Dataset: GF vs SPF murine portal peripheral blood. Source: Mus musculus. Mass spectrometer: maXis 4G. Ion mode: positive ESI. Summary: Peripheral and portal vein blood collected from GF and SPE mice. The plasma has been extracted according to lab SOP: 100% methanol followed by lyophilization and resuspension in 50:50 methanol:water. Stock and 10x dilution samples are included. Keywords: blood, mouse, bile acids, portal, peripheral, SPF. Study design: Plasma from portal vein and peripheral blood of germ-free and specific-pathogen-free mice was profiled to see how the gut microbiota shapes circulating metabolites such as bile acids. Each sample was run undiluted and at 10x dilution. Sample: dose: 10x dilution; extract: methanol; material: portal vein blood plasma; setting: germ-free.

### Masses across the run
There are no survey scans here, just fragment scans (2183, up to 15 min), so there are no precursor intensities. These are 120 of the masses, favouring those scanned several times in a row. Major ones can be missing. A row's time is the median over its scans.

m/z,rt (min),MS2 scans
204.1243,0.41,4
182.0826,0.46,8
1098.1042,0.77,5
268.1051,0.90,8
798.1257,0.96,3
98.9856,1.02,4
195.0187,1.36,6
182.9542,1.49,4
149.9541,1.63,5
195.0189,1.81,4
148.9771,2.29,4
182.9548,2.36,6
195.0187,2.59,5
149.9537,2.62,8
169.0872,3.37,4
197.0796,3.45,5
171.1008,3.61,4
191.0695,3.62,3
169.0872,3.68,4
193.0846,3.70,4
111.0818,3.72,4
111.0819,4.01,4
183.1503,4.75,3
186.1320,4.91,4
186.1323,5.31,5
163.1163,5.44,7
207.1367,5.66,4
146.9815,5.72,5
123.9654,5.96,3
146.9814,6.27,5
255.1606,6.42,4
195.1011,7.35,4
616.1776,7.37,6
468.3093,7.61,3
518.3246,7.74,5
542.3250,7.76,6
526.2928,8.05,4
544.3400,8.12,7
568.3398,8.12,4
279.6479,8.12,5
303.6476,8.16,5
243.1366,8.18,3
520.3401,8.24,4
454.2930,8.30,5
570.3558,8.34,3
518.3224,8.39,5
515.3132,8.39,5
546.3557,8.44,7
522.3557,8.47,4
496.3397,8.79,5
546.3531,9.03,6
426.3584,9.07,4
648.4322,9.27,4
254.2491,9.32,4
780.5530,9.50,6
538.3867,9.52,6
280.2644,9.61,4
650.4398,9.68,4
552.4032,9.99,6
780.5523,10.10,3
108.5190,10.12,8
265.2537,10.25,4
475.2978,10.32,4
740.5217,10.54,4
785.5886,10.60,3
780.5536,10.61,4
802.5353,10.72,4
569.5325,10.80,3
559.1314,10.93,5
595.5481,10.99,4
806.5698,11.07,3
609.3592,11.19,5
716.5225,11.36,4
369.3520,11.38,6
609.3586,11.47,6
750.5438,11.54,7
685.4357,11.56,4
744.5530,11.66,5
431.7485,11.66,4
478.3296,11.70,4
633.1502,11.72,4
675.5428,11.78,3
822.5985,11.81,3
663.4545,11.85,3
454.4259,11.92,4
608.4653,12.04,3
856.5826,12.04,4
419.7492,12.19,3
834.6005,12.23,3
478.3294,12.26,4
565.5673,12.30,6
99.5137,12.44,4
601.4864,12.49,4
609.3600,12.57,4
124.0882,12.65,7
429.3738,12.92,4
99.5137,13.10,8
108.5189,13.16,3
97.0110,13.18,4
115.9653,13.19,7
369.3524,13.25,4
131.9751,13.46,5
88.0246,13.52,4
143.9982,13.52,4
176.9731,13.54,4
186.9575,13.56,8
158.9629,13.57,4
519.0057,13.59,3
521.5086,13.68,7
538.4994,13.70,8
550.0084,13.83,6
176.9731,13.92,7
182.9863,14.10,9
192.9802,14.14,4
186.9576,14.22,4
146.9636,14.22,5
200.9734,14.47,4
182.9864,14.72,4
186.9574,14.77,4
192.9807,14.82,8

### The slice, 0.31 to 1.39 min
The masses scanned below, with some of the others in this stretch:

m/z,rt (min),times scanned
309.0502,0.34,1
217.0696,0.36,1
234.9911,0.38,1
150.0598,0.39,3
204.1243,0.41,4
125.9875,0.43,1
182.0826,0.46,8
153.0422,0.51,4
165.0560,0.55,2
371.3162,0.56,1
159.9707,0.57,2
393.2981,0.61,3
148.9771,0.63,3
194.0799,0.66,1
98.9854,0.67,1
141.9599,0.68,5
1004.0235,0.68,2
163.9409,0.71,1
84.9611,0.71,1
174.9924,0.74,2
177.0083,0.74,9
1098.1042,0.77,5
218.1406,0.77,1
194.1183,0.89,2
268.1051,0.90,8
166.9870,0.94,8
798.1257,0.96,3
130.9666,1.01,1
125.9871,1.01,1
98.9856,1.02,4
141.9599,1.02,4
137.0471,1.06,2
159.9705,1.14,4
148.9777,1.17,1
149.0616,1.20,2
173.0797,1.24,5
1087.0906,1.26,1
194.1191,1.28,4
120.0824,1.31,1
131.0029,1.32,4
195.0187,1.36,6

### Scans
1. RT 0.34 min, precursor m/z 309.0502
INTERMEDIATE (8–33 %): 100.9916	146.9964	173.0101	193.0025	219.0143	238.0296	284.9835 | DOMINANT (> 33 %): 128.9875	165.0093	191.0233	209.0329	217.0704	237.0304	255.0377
Losses from the precursor: C6H12O6 to 128.9875.

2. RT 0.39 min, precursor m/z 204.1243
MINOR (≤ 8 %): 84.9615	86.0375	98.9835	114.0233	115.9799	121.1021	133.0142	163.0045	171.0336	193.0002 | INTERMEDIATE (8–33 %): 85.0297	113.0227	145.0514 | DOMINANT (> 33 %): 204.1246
Ion formula C9H18NO4+; adduct and structure open. This scan alone may not settle the call.
Peak formulas, by exact mass: 85.0297 C4H5O2+ loss of C5H13NO2; 145.0514 C6H9O4+ loss of C3H9N; 204.1246 precursor

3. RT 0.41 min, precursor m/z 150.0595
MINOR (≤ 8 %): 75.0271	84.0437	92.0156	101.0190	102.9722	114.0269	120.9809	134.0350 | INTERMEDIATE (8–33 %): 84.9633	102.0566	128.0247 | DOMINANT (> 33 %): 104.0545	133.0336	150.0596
Losses from the precursor: NH3 to 133.0336, CH2O2 to 104.0545, CH4S to 102.0566.

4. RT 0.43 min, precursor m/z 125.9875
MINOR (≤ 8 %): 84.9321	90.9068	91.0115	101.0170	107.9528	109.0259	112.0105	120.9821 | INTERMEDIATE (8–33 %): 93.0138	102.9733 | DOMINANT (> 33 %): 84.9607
Reads as inorganic or metal-containing ion.

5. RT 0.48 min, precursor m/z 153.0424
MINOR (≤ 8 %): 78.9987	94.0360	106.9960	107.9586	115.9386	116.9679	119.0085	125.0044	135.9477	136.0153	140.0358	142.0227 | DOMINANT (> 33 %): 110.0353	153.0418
Not annotated.

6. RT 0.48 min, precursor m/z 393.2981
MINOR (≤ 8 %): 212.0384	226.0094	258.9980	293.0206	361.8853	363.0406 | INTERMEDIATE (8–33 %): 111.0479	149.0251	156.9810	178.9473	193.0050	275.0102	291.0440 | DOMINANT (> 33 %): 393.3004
Ion formula probably C22H42NaO4+. Another ion of the same compound would help confirm this.

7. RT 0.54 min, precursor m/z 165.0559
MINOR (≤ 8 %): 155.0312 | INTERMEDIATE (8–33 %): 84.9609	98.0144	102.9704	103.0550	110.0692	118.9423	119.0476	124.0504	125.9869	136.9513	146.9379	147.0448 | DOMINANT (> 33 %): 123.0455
Losses from the precursor: C2H2O to 123.0455.

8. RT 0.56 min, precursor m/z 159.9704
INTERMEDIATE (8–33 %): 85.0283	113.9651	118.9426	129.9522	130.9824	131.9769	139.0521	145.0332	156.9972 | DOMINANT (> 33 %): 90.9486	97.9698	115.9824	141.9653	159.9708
Ion formula probably C4H2NO4S+. This scan alone may not settle the call. Much of the strong signal is not assigned to this ion.

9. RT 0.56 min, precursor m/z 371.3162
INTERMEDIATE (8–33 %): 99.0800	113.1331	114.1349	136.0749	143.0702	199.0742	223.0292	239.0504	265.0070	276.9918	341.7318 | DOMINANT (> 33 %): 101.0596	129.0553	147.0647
Ion formula C22H43O4+; adduct and structure open. Much of the strong signal is not assigned to this ion.

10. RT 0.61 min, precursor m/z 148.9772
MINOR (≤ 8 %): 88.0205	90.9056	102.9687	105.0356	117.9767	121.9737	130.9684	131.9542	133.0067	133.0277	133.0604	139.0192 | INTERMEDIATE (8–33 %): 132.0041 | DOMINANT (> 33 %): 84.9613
Likely iron adduct ion: FeC2H7NO3+. This scan alone may not settle the call.

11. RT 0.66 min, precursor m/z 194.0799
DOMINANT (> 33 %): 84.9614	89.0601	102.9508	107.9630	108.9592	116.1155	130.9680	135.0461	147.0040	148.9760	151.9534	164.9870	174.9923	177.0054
Ion formula probably C10H12NO3+. The call may need more than this one scan. Much of the strong signal is not assigned to this ion.

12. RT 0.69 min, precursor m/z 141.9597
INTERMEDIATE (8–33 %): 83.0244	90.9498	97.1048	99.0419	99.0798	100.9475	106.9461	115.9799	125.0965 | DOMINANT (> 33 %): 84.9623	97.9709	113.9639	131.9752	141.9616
Reads as inorganic or metal-containing ion.

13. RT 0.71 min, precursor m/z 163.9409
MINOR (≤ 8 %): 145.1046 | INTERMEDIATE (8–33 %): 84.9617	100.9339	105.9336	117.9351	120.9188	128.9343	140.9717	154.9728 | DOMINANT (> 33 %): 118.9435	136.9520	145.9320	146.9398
Reads as inorganic or metal-containing ion.

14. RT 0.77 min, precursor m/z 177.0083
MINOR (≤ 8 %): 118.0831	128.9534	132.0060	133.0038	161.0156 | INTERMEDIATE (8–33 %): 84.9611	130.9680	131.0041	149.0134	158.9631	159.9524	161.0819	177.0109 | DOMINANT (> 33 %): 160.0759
Likely iron adduct ion: FeC5H10N2Na+. This scan alone may not settle the call.

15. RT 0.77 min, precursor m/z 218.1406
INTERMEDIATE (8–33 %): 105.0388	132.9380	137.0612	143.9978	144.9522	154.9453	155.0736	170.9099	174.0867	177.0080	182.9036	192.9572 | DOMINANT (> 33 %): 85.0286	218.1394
Not annotated.

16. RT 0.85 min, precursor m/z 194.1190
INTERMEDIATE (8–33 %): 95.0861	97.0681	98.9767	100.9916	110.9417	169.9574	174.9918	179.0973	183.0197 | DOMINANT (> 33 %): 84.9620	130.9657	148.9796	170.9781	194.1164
Not annotated.

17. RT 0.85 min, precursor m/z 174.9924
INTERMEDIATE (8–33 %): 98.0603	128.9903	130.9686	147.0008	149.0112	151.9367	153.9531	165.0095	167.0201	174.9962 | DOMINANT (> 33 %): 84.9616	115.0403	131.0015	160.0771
Likely calcium adduct ion: CaC4H7O5+. This scan alone may not settle the call.

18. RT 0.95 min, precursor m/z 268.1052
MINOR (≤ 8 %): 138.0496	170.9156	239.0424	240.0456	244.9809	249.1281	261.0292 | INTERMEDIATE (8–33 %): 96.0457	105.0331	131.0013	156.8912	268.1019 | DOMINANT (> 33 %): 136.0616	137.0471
Ion formula probably C10H14N5O4+.
Peak formulas, by exact mass: 96.0457 C5H6NO+ loss of C5H8N4O3; 105.0331 C5H3N3+•; 136.0616 C4H10NO4+ loss of C6H4N4; 137.0471 C5H5N4O+ loss of C5H9NO3

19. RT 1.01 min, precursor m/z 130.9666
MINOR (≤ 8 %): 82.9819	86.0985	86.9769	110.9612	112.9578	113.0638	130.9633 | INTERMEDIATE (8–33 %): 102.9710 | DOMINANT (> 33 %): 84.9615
Reads as inorganic or metal-containing ion. This scan alone may not settle the call.

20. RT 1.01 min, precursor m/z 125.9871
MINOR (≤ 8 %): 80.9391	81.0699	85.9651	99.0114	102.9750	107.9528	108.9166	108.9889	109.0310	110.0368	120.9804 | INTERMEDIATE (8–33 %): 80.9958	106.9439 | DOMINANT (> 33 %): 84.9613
Reads as inorganic or metal-containing ion.

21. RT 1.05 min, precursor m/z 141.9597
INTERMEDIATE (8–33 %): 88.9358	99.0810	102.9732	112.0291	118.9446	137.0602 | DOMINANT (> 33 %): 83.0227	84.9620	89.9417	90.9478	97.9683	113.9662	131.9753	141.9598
Reads as inorganic or metal-containing ion.

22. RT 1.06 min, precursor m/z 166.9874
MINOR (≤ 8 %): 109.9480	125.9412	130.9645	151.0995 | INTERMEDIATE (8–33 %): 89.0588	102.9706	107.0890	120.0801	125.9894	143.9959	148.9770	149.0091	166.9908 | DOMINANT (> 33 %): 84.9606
Reads as inorganic or metal-containing ion.

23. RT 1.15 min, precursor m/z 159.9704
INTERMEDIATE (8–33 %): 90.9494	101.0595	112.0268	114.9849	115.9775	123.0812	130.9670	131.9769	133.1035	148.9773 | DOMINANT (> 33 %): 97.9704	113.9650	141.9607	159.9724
Reads as inorganic or metal-containing ion.

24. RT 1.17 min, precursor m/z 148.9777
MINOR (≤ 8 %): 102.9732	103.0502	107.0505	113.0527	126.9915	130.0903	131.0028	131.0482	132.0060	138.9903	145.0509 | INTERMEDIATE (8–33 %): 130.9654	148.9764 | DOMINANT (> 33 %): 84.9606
Likely iron adduct ion: FeC2H7NO3+.

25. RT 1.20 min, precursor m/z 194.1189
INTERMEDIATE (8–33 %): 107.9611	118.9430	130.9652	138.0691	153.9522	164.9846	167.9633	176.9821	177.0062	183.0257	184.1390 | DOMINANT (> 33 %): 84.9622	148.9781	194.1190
Ion formula probably C11H16NO2+. This scan alone may not settle the call. Much of the strong signal is not assigned to this ion.

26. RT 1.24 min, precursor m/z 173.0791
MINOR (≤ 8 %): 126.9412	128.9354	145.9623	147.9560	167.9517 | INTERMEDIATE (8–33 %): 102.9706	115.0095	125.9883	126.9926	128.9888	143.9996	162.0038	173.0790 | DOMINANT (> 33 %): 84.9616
Reads as inorganic or metal-containing ion. This scan alone may not settle the call.

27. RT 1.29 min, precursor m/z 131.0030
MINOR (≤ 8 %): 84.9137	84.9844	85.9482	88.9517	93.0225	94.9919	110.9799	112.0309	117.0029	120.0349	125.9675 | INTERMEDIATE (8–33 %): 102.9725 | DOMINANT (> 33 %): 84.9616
Reads as inorganic or metal-containing ion.

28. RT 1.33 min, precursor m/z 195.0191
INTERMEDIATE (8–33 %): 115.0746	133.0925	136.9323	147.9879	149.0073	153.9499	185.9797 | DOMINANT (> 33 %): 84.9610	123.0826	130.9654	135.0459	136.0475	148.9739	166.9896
Reads as inorganic or metal-containing ion. This scan alone may not settle the call.

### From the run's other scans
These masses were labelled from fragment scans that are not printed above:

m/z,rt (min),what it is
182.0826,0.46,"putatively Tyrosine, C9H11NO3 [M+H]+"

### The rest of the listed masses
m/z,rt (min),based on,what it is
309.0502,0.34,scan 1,unassigned
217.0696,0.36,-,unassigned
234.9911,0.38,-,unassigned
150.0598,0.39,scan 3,unassigned
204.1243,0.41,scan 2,probably C9H18NO4+
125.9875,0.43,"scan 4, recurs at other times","probably an inorganic or metal-containing ion (perhaps background, or a peak's tail)"
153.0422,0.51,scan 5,unassigned
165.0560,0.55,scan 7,unassigned
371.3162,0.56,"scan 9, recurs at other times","probably C22H43O4+ (the spectrum may be mixed) (perhaps background, or a peak's tail)"
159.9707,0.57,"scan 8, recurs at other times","tentatively C4H2NO4S+ (the spectrum may be mixed) (perhaps background, or a peak's tail)"
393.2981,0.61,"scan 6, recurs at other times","tentatively C22H42NaO4+ (perhaps background, or a peak's tail)"
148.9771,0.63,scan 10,probably an iron adduct ion
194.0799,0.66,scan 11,tentatively C10H12NO3+ (the spectrum may be mixed)
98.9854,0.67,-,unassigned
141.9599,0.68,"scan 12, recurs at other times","probably an inorganic or metal-containing ion (perhaps background, or a peak's tail)"
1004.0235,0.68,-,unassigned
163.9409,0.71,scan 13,probably an inorganic or metal-containing ion
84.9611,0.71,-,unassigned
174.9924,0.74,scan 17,probably a calcium adduct ion
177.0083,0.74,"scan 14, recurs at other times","probably an iron adduct ion (perhaps background, or a peak's tail)"
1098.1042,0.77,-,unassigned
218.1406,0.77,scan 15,unassigned
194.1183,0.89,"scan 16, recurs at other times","unassigned (perhaps background, or a peak's tail)"
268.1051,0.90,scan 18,tentatively C10H14N5O4+
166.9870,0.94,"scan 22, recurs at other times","probably an inorganic or metal-containing ion (perhaps background, or a peak's tail)"
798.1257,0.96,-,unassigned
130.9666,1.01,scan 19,probably an inorganic or metal-containing ion
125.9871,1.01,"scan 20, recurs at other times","probably an inorganic or metal-containing ion (perhaps background, or a peak's tail)"
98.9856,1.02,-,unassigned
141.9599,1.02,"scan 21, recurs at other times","probably an inorganic or metal-containing ion (perhaps background, or a peak's tail)"
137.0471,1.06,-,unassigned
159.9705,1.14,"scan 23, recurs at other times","probably an inorganic or metal-containing ion (perhaps background, or a peak's tail)"
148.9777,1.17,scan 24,probably an iron adduct ion
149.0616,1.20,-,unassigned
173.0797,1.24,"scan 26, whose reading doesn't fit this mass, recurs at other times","unassigned (perhaps background, or a peak's tail)"
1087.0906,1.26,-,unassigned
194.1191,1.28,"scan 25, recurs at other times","tentatively C11H16NO2+ (the spectrum may be mixed) (perhaps background, or a peak's tail)"
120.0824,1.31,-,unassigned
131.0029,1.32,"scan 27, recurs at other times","probably an inorganic or metal-containing ion (perhaps background, or a peak's tail)"
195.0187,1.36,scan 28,probably an inorganic or metal-containing ion